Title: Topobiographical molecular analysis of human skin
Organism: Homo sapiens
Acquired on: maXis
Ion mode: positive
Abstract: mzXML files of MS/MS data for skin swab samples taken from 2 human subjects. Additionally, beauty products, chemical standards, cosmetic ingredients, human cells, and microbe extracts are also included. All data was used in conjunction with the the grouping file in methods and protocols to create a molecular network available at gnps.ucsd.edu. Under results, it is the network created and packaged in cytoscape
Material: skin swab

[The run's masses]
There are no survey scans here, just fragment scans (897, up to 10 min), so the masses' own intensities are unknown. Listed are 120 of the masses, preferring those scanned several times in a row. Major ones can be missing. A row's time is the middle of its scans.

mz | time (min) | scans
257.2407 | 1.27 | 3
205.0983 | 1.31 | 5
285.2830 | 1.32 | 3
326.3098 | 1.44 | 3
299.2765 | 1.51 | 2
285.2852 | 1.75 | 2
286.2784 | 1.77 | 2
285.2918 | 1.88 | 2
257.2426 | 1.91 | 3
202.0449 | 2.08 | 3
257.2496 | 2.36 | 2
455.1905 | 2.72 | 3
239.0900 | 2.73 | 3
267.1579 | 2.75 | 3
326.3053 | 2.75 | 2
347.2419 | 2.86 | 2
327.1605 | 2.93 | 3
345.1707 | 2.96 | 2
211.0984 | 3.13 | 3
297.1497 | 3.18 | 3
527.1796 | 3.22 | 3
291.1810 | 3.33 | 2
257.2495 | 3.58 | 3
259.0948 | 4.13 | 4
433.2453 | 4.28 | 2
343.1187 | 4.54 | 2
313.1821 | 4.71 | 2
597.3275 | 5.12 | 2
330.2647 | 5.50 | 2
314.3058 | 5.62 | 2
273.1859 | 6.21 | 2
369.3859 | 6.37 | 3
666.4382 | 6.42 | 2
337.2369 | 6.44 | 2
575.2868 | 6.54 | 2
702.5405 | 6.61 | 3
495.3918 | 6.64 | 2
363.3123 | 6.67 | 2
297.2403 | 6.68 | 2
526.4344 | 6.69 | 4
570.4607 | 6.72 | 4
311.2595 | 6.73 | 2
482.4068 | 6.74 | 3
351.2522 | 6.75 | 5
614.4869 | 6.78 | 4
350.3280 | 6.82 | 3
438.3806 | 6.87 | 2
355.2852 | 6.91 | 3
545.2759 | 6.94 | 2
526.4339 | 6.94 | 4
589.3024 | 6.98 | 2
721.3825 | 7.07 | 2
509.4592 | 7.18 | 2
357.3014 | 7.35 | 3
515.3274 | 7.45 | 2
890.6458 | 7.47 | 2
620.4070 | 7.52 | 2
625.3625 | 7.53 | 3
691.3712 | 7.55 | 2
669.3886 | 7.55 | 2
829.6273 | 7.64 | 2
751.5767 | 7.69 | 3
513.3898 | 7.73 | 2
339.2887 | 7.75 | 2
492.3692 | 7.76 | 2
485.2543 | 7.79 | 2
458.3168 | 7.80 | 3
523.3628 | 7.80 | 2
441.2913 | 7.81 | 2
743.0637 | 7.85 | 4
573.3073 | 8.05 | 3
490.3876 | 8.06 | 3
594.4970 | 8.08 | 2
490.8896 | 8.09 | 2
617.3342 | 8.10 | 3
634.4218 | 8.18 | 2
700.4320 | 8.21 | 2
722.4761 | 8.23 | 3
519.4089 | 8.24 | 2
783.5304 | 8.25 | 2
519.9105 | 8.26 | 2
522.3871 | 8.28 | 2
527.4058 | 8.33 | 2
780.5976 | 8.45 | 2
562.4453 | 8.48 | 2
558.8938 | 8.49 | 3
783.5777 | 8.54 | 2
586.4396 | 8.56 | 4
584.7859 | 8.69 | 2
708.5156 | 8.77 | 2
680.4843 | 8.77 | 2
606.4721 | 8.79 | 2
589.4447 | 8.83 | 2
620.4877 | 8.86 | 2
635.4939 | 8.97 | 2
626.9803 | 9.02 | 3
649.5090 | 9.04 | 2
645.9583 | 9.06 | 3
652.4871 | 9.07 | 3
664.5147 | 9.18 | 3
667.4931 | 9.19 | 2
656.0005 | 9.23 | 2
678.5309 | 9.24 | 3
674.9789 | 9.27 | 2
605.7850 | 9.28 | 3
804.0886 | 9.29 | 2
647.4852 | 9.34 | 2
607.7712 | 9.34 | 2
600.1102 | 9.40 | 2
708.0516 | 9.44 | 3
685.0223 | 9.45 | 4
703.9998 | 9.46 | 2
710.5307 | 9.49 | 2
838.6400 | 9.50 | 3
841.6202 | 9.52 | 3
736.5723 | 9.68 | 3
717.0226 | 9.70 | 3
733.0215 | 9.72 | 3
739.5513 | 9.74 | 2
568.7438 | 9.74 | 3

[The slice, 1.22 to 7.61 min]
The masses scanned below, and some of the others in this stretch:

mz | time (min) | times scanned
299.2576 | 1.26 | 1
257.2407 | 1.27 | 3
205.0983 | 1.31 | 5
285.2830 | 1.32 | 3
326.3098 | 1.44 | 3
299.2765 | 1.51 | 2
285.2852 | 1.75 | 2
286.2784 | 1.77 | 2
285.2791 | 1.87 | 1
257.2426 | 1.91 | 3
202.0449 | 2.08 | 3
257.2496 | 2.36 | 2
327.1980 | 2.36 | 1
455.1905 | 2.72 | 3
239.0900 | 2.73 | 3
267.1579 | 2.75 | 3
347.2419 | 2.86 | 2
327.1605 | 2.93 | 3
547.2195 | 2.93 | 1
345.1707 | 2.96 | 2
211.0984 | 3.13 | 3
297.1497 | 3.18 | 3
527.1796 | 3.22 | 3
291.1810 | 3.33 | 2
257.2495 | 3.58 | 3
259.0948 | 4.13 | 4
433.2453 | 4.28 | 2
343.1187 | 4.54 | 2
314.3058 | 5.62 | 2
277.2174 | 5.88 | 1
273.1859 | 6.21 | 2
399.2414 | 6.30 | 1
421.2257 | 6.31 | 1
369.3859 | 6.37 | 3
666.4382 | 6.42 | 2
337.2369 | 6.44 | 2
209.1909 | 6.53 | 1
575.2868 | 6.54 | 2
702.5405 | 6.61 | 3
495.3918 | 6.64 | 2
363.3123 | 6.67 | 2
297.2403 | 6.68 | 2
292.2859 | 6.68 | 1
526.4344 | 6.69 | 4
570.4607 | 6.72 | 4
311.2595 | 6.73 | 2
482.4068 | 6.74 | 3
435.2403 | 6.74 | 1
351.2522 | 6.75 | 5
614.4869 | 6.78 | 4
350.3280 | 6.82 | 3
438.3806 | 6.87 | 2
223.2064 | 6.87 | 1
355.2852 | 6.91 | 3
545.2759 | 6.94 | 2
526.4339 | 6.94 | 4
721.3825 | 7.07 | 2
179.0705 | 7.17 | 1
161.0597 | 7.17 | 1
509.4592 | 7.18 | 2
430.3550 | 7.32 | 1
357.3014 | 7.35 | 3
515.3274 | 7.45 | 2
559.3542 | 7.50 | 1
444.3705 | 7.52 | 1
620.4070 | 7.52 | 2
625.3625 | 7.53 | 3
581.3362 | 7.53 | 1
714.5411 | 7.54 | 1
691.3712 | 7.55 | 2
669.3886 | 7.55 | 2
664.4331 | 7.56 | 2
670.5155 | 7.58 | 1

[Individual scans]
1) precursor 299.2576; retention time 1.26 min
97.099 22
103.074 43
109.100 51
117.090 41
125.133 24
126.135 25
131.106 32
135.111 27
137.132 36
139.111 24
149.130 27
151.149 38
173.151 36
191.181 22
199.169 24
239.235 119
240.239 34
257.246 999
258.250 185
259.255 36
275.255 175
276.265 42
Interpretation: Ion formula probably C18H35O3+.
Ranked candidates for C18H34O3 [M+H]+: FA 18:1+1O, CCCCCCCCC1OC1CCCCCCCC(=O)O: 0.10; 10-Oxooctadecanoic acid, CCCCCCCCC(=O)CCCCCCCCC(=O)O: 0.04; other: 0.86
Peak assignments: 103.074: C5H11O2+; 109.100: C8H13+; 117.090: C6H13O2+; 239.235: C16H31O+; 257.246: C16H33O2+

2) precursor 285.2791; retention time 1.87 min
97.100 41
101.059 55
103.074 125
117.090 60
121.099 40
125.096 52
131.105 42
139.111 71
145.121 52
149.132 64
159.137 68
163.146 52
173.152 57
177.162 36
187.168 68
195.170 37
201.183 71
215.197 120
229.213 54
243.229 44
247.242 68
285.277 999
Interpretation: C18H37O2+; most likely C18H36O2 as [M+H]+. No structure assigned. Class: Fatty Acyls.
Peak assignments: 97.100: C7H13+; 101.059: C5H9O2+; 103.074: C5H11O2+; 117.090: C6H13O2+; 125.096: C8H13O+; 131.105: C7H15O2+; 139.111: C9H15O+; 145.121: C8H17O2+; 149.132: C11H17+; 159.137: C9H19O2+; 173.152: C10H21O2+; 187.168: C11H23O2+; 201.183: C12H25O2+; 215.197: C13H27O2+; 229.213: C14H29O2+; 243.229: C15H31O2+; 285.277: C18H37O2+ (precursor)

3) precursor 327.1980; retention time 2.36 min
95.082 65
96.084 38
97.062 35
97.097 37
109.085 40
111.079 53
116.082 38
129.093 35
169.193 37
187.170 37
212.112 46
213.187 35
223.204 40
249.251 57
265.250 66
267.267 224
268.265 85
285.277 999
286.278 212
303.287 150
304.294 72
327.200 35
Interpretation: Ion formula probably C14H31O8+. A better scan would help confirm this. Much of the strong signal is not assigned to this ion.

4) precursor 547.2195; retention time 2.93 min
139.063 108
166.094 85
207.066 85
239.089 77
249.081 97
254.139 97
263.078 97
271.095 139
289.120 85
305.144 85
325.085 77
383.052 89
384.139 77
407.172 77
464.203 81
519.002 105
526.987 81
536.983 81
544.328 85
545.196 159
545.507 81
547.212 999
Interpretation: Ion formula probably C26H36NaO11+. This ion alone may not settle the call.

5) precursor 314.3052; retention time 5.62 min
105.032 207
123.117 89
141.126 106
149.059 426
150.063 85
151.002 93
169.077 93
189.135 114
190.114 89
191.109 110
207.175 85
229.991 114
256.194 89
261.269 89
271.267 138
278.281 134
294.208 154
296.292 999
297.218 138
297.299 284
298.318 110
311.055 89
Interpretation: The ion is C19H40NO2+.
Peak assignments: 123.117: C9H15+; 141.126: C9H17O+; 278.281: C19H36N+; 296.292: C19H38NO+

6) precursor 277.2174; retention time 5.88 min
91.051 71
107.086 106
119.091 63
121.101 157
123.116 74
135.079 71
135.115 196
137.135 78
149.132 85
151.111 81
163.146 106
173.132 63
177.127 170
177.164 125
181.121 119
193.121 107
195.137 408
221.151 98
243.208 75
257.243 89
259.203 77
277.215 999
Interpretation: The ion is C18H29O2+.
Peak assignments: 107.086: C8H11+; 121.101: C9H13+; 123.116: C9H15+; 135.079: C9H11O+; 135.115: C10H15+; 149.132: C11H17+; 151.111: C10H15O+; 163.146: C12H19+; 173.132: C13H17+; 177.127: C12H17O+; 177.164: C13H21+; 181.121: C11H17O2+; 193.121: C12H17O2+; 195.137: C12H19O2+; 221.151: C14H21O2+; 259.203: C18H27O+; 277.215: C18H29O2+ (precursor)

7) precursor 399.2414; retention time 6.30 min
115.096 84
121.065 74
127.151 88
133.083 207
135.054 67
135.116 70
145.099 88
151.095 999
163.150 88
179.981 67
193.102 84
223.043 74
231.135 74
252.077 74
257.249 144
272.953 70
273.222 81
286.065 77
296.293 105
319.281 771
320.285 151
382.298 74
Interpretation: C18H39O7S+; most likely C18H38O7S as [M+H]+. No structure assigned. Class: Organic sulfuric acids and derivatives.
Ranked candidates for C18H38O7S [M+H]+: 2-[2-(2-dodecoxyethoxy)ethoxy]ethyl hydrogen sulfate, CCCCCCCCCCCCOCCOCCOCCOS(=O)(=O)O: 0.55; other: 0.45
Peak assignments: 121.065: C8H9O+; 133.083: C6H13O3+; 135.116: C10H15+; 145.099: C11H13+; 151.095: C6H15O4+; 257.249: C16H33O2+; 273.222: C16H33OS+; 319.281: C18H39O4+

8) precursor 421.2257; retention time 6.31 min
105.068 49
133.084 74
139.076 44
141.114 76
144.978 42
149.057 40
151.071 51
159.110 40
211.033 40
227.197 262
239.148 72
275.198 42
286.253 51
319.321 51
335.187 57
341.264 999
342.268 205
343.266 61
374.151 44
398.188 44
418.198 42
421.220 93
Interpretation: Comes out with scan 7, and together they fit one molecule, C18H38O7S, as [M+H]+ there and [M+Na]+ here. Tentatively 2-[2-(2-dodecoxyethoxy)ethoxy]ethyl hydrogen sulfate, CCCCCCCCCCCCOCCOCCOCCOS(=O)(=O)O or a related isomer (C18H38O7S, [M+Na]+). Class: Organic sulfuric acids and derivatives.
Peak assignments: 133.084: C6H13O3+; 139.076: C8H11O2+; 144.978: CH5O6S+; 227.197: C14H27O2+; 239.148: C10H23O6+; 335.187: C16H31O5S+; 341.264: C18H38NaO4+; 421.220: C18H38NaO7S+ (precursor)

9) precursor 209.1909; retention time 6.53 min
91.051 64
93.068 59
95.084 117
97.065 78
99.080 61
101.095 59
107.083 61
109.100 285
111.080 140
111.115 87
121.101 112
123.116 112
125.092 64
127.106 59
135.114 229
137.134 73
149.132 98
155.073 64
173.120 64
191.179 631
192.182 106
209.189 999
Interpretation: The ion is C14H25O+.
Peak assignments: 93.068: C7H9+; 95.084: C7H11+; 97.065: C6H9O+; 99.080: C6H11O+; 101.095: C6H13O+; 107.083: C8H11+; 109.100: C8H13+; 111.080: C7H11O+; 111.115: C8H15+; 121.101: C9H13+; 123.116: C9H15+; 149.132: C11H17+; 191.179: C14H23+; 209.189: C14H25O+ (precursor)

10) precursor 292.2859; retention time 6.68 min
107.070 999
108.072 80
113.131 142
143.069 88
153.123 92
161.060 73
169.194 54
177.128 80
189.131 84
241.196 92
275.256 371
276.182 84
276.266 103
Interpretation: C16H38NO3+; most likely C16H34O3 as [M+NH4]+. No structure assigned.
Peak assignments: 107.070: C4H11O3+; 113.131: C8H17+; 275.256: C16H35O3+

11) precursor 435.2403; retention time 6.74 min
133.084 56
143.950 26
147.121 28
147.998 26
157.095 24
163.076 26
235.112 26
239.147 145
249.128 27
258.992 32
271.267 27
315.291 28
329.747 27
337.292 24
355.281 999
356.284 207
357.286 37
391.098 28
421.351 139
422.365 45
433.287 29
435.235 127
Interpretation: C19H40NaO7S+; most likely C19H40O7S as [M+Na]+. No structure assigned.
Ranked candidates for C19H40O7S [M+Na]+: 2-[2-(2-tridecoxyethoxy)ethoxy]ethyl hydrogen sulfate, CCCCCCCCCCCCCOCCOCCOCCOS(=O)(=O)O: 0.46; other: 0.54
Peak assignments: 133.084: C6H13O3+; 355.281: C19H40NaO4+; 435.235: C19H40NaO7S+ (precursor)

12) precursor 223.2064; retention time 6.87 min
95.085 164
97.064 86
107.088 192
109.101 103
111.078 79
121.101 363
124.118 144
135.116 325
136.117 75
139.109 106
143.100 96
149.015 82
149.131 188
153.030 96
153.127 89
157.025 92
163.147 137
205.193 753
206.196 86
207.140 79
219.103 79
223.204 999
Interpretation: The ion is C15H27O+.
Ranked candidates for C15H26O [M+H]+: Bisabolol, CC(C)=CCCC(C)(O)C1CC=C(C)CC1: 0.26; nerolidol, C=CC(C)(O)CCC=C(C)CCC=C(C)C: 0.16; gamma-Eudesmol, CC1=C2CC(C(C)(C)O)CCC2(C)CCC1: 0.06; b-Eudesmol, C=C1CCCC2(C)CCC(C(C)(C)O)CC12: 0.04; other: 0.48
Peak assignments: 95.085: C7H11+; 97.064: C6H9O+; 109.101: C8H13+; 111.078: C7H11O+; 121.101: C9H13+; 135.116: C10H15+; 139.109: C9H15O+; 149.131: C11H17+; 153.127: C10H17O+; 163.147: C12H19+; 205.193: C15H25+; 223.204: C15H27O+ (precursor)

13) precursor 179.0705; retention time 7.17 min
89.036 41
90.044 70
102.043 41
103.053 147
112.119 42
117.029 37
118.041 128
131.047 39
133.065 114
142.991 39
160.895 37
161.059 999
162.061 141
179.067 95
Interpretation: Tentatively 4-Methoxycinnamic acid, COc1ccc(C=CC(=O)O)cc1 or a related isomer (C10H10O3, [M+H]+). Class: Cinnamic acids and derivatives.
Ranked candidates for C10H10O3 [M+H]+: 4-Methoxycinnamic acid, COc1ccc(C=CC(=O)O)cc1: 0.42; other: 0.58
Peak assignments: 89.036: C7H5+; 103.053: C8H7+; 133.065: C9H9O+; 161.059: C10H9O2+

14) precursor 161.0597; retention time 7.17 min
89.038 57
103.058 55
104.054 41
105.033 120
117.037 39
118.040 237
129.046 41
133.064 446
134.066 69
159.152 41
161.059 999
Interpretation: Appears at about the same time as scan 13, and the two masses fit one molecule, C10H10O3, as [M+H]+ there and [M+H-H2O]+ here. The ion is then C10H9O2+.
Peak assignments: 89.038: C7H5+; 105.033: C7H5O+; 133.064: C9H9O+; 161.059: C10H9O2+ (precursor)

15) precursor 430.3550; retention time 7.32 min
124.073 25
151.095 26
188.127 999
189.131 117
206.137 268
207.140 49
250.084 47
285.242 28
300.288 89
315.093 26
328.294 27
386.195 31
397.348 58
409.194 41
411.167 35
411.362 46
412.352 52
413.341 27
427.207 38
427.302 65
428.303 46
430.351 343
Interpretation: C24H48NO5+; most likely C24H47NO5 as [M+H]+. No structure assigned. Class: Fatty Acyls.
Peak assignments: 188.127: C9H18NO3+; 206.137: C9H20NO4+; 300.288: C18H38NO2+; 430.351: C24H48NO5+ (precursor)

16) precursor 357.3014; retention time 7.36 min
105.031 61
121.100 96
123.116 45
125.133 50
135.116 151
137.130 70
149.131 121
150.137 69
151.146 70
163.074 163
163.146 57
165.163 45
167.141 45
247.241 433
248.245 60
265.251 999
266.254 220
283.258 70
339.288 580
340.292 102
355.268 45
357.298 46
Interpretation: C21H41O4+; most likely C21H40O4 as [M+H]+. No structure assigned. Class: Glycerolipids.
Peak assignments: 105.031: C7H5O+; 121.100: C9H13+; 123.116: C9H15+; 125.133: C9H17+; 135.116: C10H15+; 137.130: C10H17+; 149.131: C11H17+; 151.146: C11H19+; 163.146: C12H19+; 165.163: C12H21+; 167.141: C11H19O+; 247.241: C18H31+; 265.251: C18H33O+; 339.288: C21H39O3+; 357.298: C21H41O4+ (precursor)

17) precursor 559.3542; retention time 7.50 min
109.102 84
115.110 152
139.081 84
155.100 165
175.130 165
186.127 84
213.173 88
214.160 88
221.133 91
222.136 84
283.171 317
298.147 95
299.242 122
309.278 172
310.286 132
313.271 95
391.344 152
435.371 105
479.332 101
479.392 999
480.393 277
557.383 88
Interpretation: C26H55O10S+; most likely C26H54O10S as [M+H]+. No structure assigned. This ion alone may not settle the call.
Peak assignments: 109.102: C8H13+; 115.110: C7H15O+; 175.130: C9H19O3+; 299.242: C18H35OS+; 313.271: C19H37O3+; 391.344: C22H47O5+; 479.332: C25H51O6S+; 479.392: C26H55O7+

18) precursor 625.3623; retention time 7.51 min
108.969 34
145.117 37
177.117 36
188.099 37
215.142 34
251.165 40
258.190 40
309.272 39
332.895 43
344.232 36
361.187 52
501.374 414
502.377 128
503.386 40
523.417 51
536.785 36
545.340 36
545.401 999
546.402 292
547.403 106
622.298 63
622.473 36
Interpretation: C28H58NaO11S+; most likely C28H58O11S as [M+Na]+. No structure assigned. Class: Organic sulfuric acids and derivatives. A better scan would help confirm this.
Ranked candidates for C28H58O11S [M+Na]+: CCCCCCCCCCCCCCOCCOCCOCCOCCOCCOCCOCCOS(=O)(=O)O: 0.36; other: 0.64
Peak assignments: 501.374: C26H54NaO7+; 545.401: C28H58NaO8+

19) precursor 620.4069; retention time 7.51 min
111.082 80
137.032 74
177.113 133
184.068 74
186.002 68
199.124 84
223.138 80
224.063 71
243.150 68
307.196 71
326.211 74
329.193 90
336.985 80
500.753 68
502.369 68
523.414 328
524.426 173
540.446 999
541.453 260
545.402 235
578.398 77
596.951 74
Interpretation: Comes out with scan 18, and together they fit one molecule, C28H58O11S, as [M+Na]+ there and [M+NH4]+ here. The ion is then C28H62NO11S+.

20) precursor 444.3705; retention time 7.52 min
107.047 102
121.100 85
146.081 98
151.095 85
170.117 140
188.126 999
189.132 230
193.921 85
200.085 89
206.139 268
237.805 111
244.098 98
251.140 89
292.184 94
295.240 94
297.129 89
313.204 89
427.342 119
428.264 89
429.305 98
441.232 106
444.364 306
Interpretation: Ion formula probably C25H50NO5+. A better scan would help confirm this.
Peak assignments: 107.047: C7H7O+; 121.100: C9H13+; 146.081: C6H12NO3+; 151.095: C6H15O4+; 170.117: C9H16NO2+; 188.126: C9H18NO3+; 206.139: C9H20NO4+; 427.342: C25H47O5+; 444.364: C25H50NO5+ (precursor)

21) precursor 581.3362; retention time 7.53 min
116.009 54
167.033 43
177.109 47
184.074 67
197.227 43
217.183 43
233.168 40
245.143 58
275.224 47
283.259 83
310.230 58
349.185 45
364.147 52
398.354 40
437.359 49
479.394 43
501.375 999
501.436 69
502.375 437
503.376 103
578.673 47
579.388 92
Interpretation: Comes out with scan 17, and the two masses fit one molecule, C26H54O10S, as [M+H]+ there and [M+Na]+ here. Tentatively CCCCCCCCCCCCCCOCCOCCOCCOCCOCCOCCOS(=O)(=O)O or a related isomer (C26H54O10S, [M+Na]+). Class: Organic sulfuric acids and derivatives. A better scan would help confirm this.
Peak assignments: 167.033: C8H7O4+; 197.227: C14H29+; 283.259: C18H35O2+; 349.185: C14H30NaO8+; 437.359: C25H50NaO4+; 501.375: C26H54NaO7+

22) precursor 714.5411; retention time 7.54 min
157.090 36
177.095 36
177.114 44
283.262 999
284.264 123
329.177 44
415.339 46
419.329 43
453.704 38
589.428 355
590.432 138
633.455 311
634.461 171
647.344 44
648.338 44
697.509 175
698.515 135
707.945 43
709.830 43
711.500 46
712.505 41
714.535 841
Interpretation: Tentatively CCCCCCCCCCCCCCCC(=O)OCCOCCOCCOCCOCCOCCOCCOCCOCCOCCO or a related isomer (C36H72O12, [M+NH4]+). A better scan would help confirm this.
Peak assignments: 283.262: C18H35O2+; 329.177: C13H29O9+; 419.329: C23H47O6+; 633.455: C34H65O10+; 697.509: C36H73O12+; 714.535: C36H76NO12+ (precursor)

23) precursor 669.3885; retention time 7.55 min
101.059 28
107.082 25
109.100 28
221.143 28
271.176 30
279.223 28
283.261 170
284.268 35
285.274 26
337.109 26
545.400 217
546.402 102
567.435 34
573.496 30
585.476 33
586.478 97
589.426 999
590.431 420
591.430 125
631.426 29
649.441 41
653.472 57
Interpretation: Tentatively CCCCCCCCCCCCCCOCCOCCOCCOCCOCCOCCOCCOCCOS(=O)(=O)O or a related isomer (C30H62O12S, [M+Na]+). A better scan would help confirm this.
Peak assignments: 283.261: C18H35O2+; 545.400: C28H58NaO8+; 589.426: C30H62NaO9+

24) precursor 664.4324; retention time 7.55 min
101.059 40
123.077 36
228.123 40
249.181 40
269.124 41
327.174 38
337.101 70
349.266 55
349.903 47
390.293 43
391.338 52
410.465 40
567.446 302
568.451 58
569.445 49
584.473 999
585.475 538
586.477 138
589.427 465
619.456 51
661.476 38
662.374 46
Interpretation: Comes out with scan 23, and the two masses fit one molecule, C30H62O12S, as [M+Na]+ there and [M+NH4]+ here. So this ion is probably C30H66NO12S+.

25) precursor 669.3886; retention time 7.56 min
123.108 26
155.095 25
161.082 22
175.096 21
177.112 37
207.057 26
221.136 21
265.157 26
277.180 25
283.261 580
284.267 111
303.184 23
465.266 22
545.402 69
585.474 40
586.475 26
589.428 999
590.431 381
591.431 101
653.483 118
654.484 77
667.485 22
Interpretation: Tentatively CCCCCCCCCCCCCCOCCOCCOCCOCCOCCOCCOCCOCCOS(=O)(=O)O or a related isomer (C30H62O12S, [M+Na]+). A better scan would help confirm this.
Peak assignments: 283.261: C18H35O2+; 545.402: C28H58NaO8+; 589.428: C30H62NaO9+

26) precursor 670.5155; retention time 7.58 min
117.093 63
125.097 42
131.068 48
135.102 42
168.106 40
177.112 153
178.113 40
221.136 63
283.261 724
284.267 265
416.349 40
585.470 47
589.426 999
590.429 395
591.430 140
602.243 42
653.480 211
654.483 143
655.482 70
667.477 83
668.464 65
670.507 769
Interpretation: Ion formula probably C34H72NO11+. A better scan would help confirm this.
Peak assignments: 125.097: C8H13O+; 131.068: C6H11O3+; 135.102: C6H15O3+; 177.112: C8H17O4+; 221.136: C10H21O5+; 283.261: C18H35O2+; 589.426: C32H61O9+; 653.480: C34H69O11+; 654.483: C33H68NO11+; 670.507: C34H72NO11+ (precursor)

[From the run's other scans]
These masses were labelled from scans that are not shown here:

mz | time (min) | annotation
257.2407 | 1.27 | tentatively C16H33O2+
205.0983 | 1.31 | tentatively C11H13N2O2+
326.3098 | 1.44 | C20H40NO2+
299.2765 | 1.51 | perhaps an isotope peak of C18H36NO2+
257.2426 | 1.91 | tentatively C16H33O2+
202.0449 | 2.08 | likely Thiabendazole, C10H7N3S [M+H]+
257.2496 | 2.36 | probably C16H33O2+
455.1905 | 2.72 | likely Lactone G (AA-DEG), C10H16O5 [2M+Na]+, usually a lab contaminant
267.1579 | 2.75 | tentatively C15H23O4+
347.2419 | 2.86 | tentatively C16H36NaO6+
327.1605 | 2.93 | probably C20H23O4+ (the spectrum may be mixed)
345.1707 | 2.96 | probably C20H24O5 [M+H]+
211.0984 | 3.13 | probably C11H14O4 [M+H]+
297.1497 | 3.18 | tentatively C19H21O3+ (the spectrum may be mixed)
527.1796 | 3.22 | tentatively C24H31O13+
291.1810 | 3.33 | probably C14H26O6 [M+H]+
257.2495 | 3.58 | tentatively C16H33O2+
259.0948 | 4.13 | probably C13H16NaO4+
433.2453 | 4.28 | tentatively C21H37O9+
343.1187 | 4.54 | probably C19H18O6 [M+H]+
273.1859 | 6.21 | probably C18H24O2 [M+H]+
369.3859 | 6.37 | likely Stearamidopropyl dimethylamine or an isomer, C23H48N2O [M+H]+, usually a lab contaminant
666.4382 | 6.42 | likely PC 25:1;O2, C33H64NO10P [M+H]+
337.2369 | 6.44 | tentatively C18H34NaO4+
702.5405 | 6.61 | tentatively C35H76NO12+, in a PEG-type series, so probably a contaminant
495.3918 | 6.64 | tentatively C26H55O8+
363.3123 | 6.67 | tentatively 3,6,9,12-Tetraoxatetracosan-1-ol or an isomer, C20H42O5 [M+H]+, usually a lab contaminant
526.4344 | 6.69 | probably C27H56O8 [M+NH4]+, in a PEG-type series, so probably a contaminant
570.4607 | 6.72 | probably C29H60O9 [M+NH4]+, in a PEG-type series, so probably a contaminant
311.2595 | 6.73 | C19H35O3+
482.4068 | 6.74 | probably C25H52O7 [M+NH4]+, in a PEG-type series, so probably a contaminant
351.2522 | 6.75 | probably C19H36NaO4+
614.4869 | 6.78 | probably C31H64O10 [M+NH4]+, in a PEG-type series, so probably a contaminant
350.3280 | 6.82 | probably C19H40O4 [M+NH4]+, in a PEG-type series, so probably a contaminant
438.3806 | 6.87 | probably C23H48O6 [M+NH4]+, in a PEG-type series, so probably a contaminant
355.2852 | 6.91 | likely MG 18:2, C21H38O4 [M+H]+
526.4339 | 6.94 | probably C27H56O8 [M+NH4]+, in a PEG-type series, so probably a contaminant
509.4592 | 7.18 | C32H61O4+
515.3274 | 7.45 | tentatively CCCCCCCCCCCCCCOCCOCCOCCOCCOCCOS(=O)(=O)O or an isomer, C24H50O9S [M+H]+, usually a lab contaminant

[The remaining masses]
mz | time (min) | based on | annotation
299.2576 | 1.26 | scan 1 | tentatively C18H35O3+
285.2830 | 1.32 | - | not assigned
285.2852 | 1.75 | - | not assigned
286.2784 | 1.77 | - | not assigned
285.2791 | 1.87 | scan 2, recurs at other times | probably C18H36O2 [M+H]+ (perhaps background, or a peak's tail)
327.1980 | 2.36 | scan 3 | tentatively C14H31O8+ (the spectrum may be mixed)
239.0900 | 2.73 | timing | probably [M+Na]+ of the molecule that gives 455.1905 (likely Lactone G (AA-DEG)), usually a lab contaminant
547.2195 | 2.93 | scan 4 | tentatively C26H36NaO11+
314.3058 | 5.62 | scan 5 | C19H40NO2+
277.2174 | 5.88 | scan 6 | C18H29O2+
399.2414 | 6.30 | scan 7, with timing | probably [M+H]+ of the molecule that gives 421.2257 (C18H38O7S), usually a lab contaminant
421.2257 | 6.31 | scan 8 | tentatively 2-[2-(2-dodecoxyethoxy)ethoxy]ethyl hydrogen sulfate or an isomer, C18H38O7S [M+Na]+, usually a lab contaminant
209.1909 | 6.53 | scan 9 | C14H25O+
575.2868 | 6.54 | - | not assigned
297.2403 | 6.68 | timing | probably [M+Na]+ of the molecule that gives 292.2859 (C16H34O3)
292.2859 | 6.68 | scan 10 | probably C16H34O3 [M+NH4]+
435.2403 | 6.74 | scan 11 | probably C19H40O7S [M+Na]+
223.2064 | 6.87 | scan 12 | C15H27O+
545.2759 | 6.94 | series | probably a PEG-type polymer or detergent, in a series with steps of C2H4O
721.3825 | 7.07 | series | probably a PEG-type polymer or detergent, in a series with steps of C2H4O
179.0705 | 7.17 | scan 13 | tentatively 4-Methoxycinnamic acid or an isomer, C10H10O3 [M+H]+
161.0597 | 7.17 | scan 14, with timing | probably [M+H-H2O]+ of the molecule that gives 179.0705 (tentatively 4-Methoxycinnamic acid or an isomer)
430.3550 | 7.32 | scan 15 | probably C24H47NO5 [M+H]+
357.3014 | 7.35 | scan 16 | probably C21H40O4 [M+H]+
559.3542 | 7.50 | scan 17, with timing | probably [M+H]+ of the molecule that gives 581.3362 (tentatively CCCCCCCCCCCCCCOCCOCCOCCOCCOCCOCCOS(=O)(=O)O or an isomer), usually a lab contaminant
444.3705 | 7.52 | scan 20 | tentatively C25H50NO5+
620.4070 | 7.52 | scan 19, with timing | probably [M+NH4]+ of the molecule that gives 625.3625 (C28H58O11S)
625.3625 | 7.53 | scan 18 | probably C28H58O11S [M+Na]+
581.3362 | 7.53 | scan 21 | tentatively CCCCCCCCCCCCCCOCCOCCOCCOCCOCCOCCOS(=O)(=O)O or an isomer, C26H54O10S [M+Na]+, usually a lab contaminant
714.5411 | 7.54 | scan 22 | tentatively CCCCCCCCCCCCCCCC(=O)OCCOCCOCCOCCOCCOCCOCCOCCOCCOCCO or an isomer, C36H72O12 [M+NH4]+, usually a lab contaminant
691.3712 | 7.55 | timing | probably [M+2Na-H]+ of the molecule that gives 669.3886 (C30H62O12S), usually a lab contaminant
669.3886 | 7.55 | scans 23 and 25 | tentatively CCCCCCCCCCCCCCOCCOCCOCCOCCOCCOCCOCCOCCOS(=O)(=O)O or an isomer, C30H62O12S [M+Na]+, usually a lab contaminant
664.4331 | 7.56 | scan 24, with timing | probably [M+NH4]+ of the molecule that gives 669.3886 (C30H62O12S), usually a lab contaminant
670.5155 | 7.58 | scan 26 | tentatively C34H72NO11+

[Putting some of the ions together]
- At 2.72 min, 2 masses probably come from one molecule, likely Lactone G (AA-DEG) (C10H16O5), usually a lab contaminant: 455.1905 [2M+Na]+ and 239.0900 [M+Na]+.
- At 6.31 min, 2 masses probably come from one molecule, tentatively 2-[2-(2-dodecoxyethoxy)ethoxy]ethyl hydrogen sulfate or an isomer (C18H38O7S), usually a lab contaminant: 421.2257 [M+Na]+ and 399.2414 [M+H]+.
- At 6.68 min, 2 masses probably come from one molecule, C16H34O3: 292.2859 [M+NH4]+ and 297.2403 [M+Na]+.
- At 7.17 min, 2 masses probably come from one molecule, tentatively 4-Methoxycinnamic acid or an isomer (C10H10O3): 179.0705 [M+H]+ and 161.0597 [M+H-H2O]+.
- At 7.53 min, 2 masses probably come from one molecule, C28H58O11S: 625.3625 [M+Na]+ and 620.4070 [M+NH4]+.
- At 7.53 min, 2 masses probably come from one molecule, tentatively CCCCCCCCCCCCCCOCCOCCOCCOCCOCCOCCOS(=O)(=O)O or an isomer (C26H54O10S), usually a lab contaminant: 581.3362 [M+Na]+ and 559.3542 [M+H]+.
- At 7.55 min, 3 masses probably come from one molecule, tentatively CCCCCCCCCCCCCCOCCOCCOCCOCCOCCOCCOCCOCCOS(=O)(=O)O or an isomer (C30H62O12S), usually a lab contaminant: 669.3886 [M+Na]+, 664.4331 [M+NH4]+ and 691.3712 [M+2Na-H]+.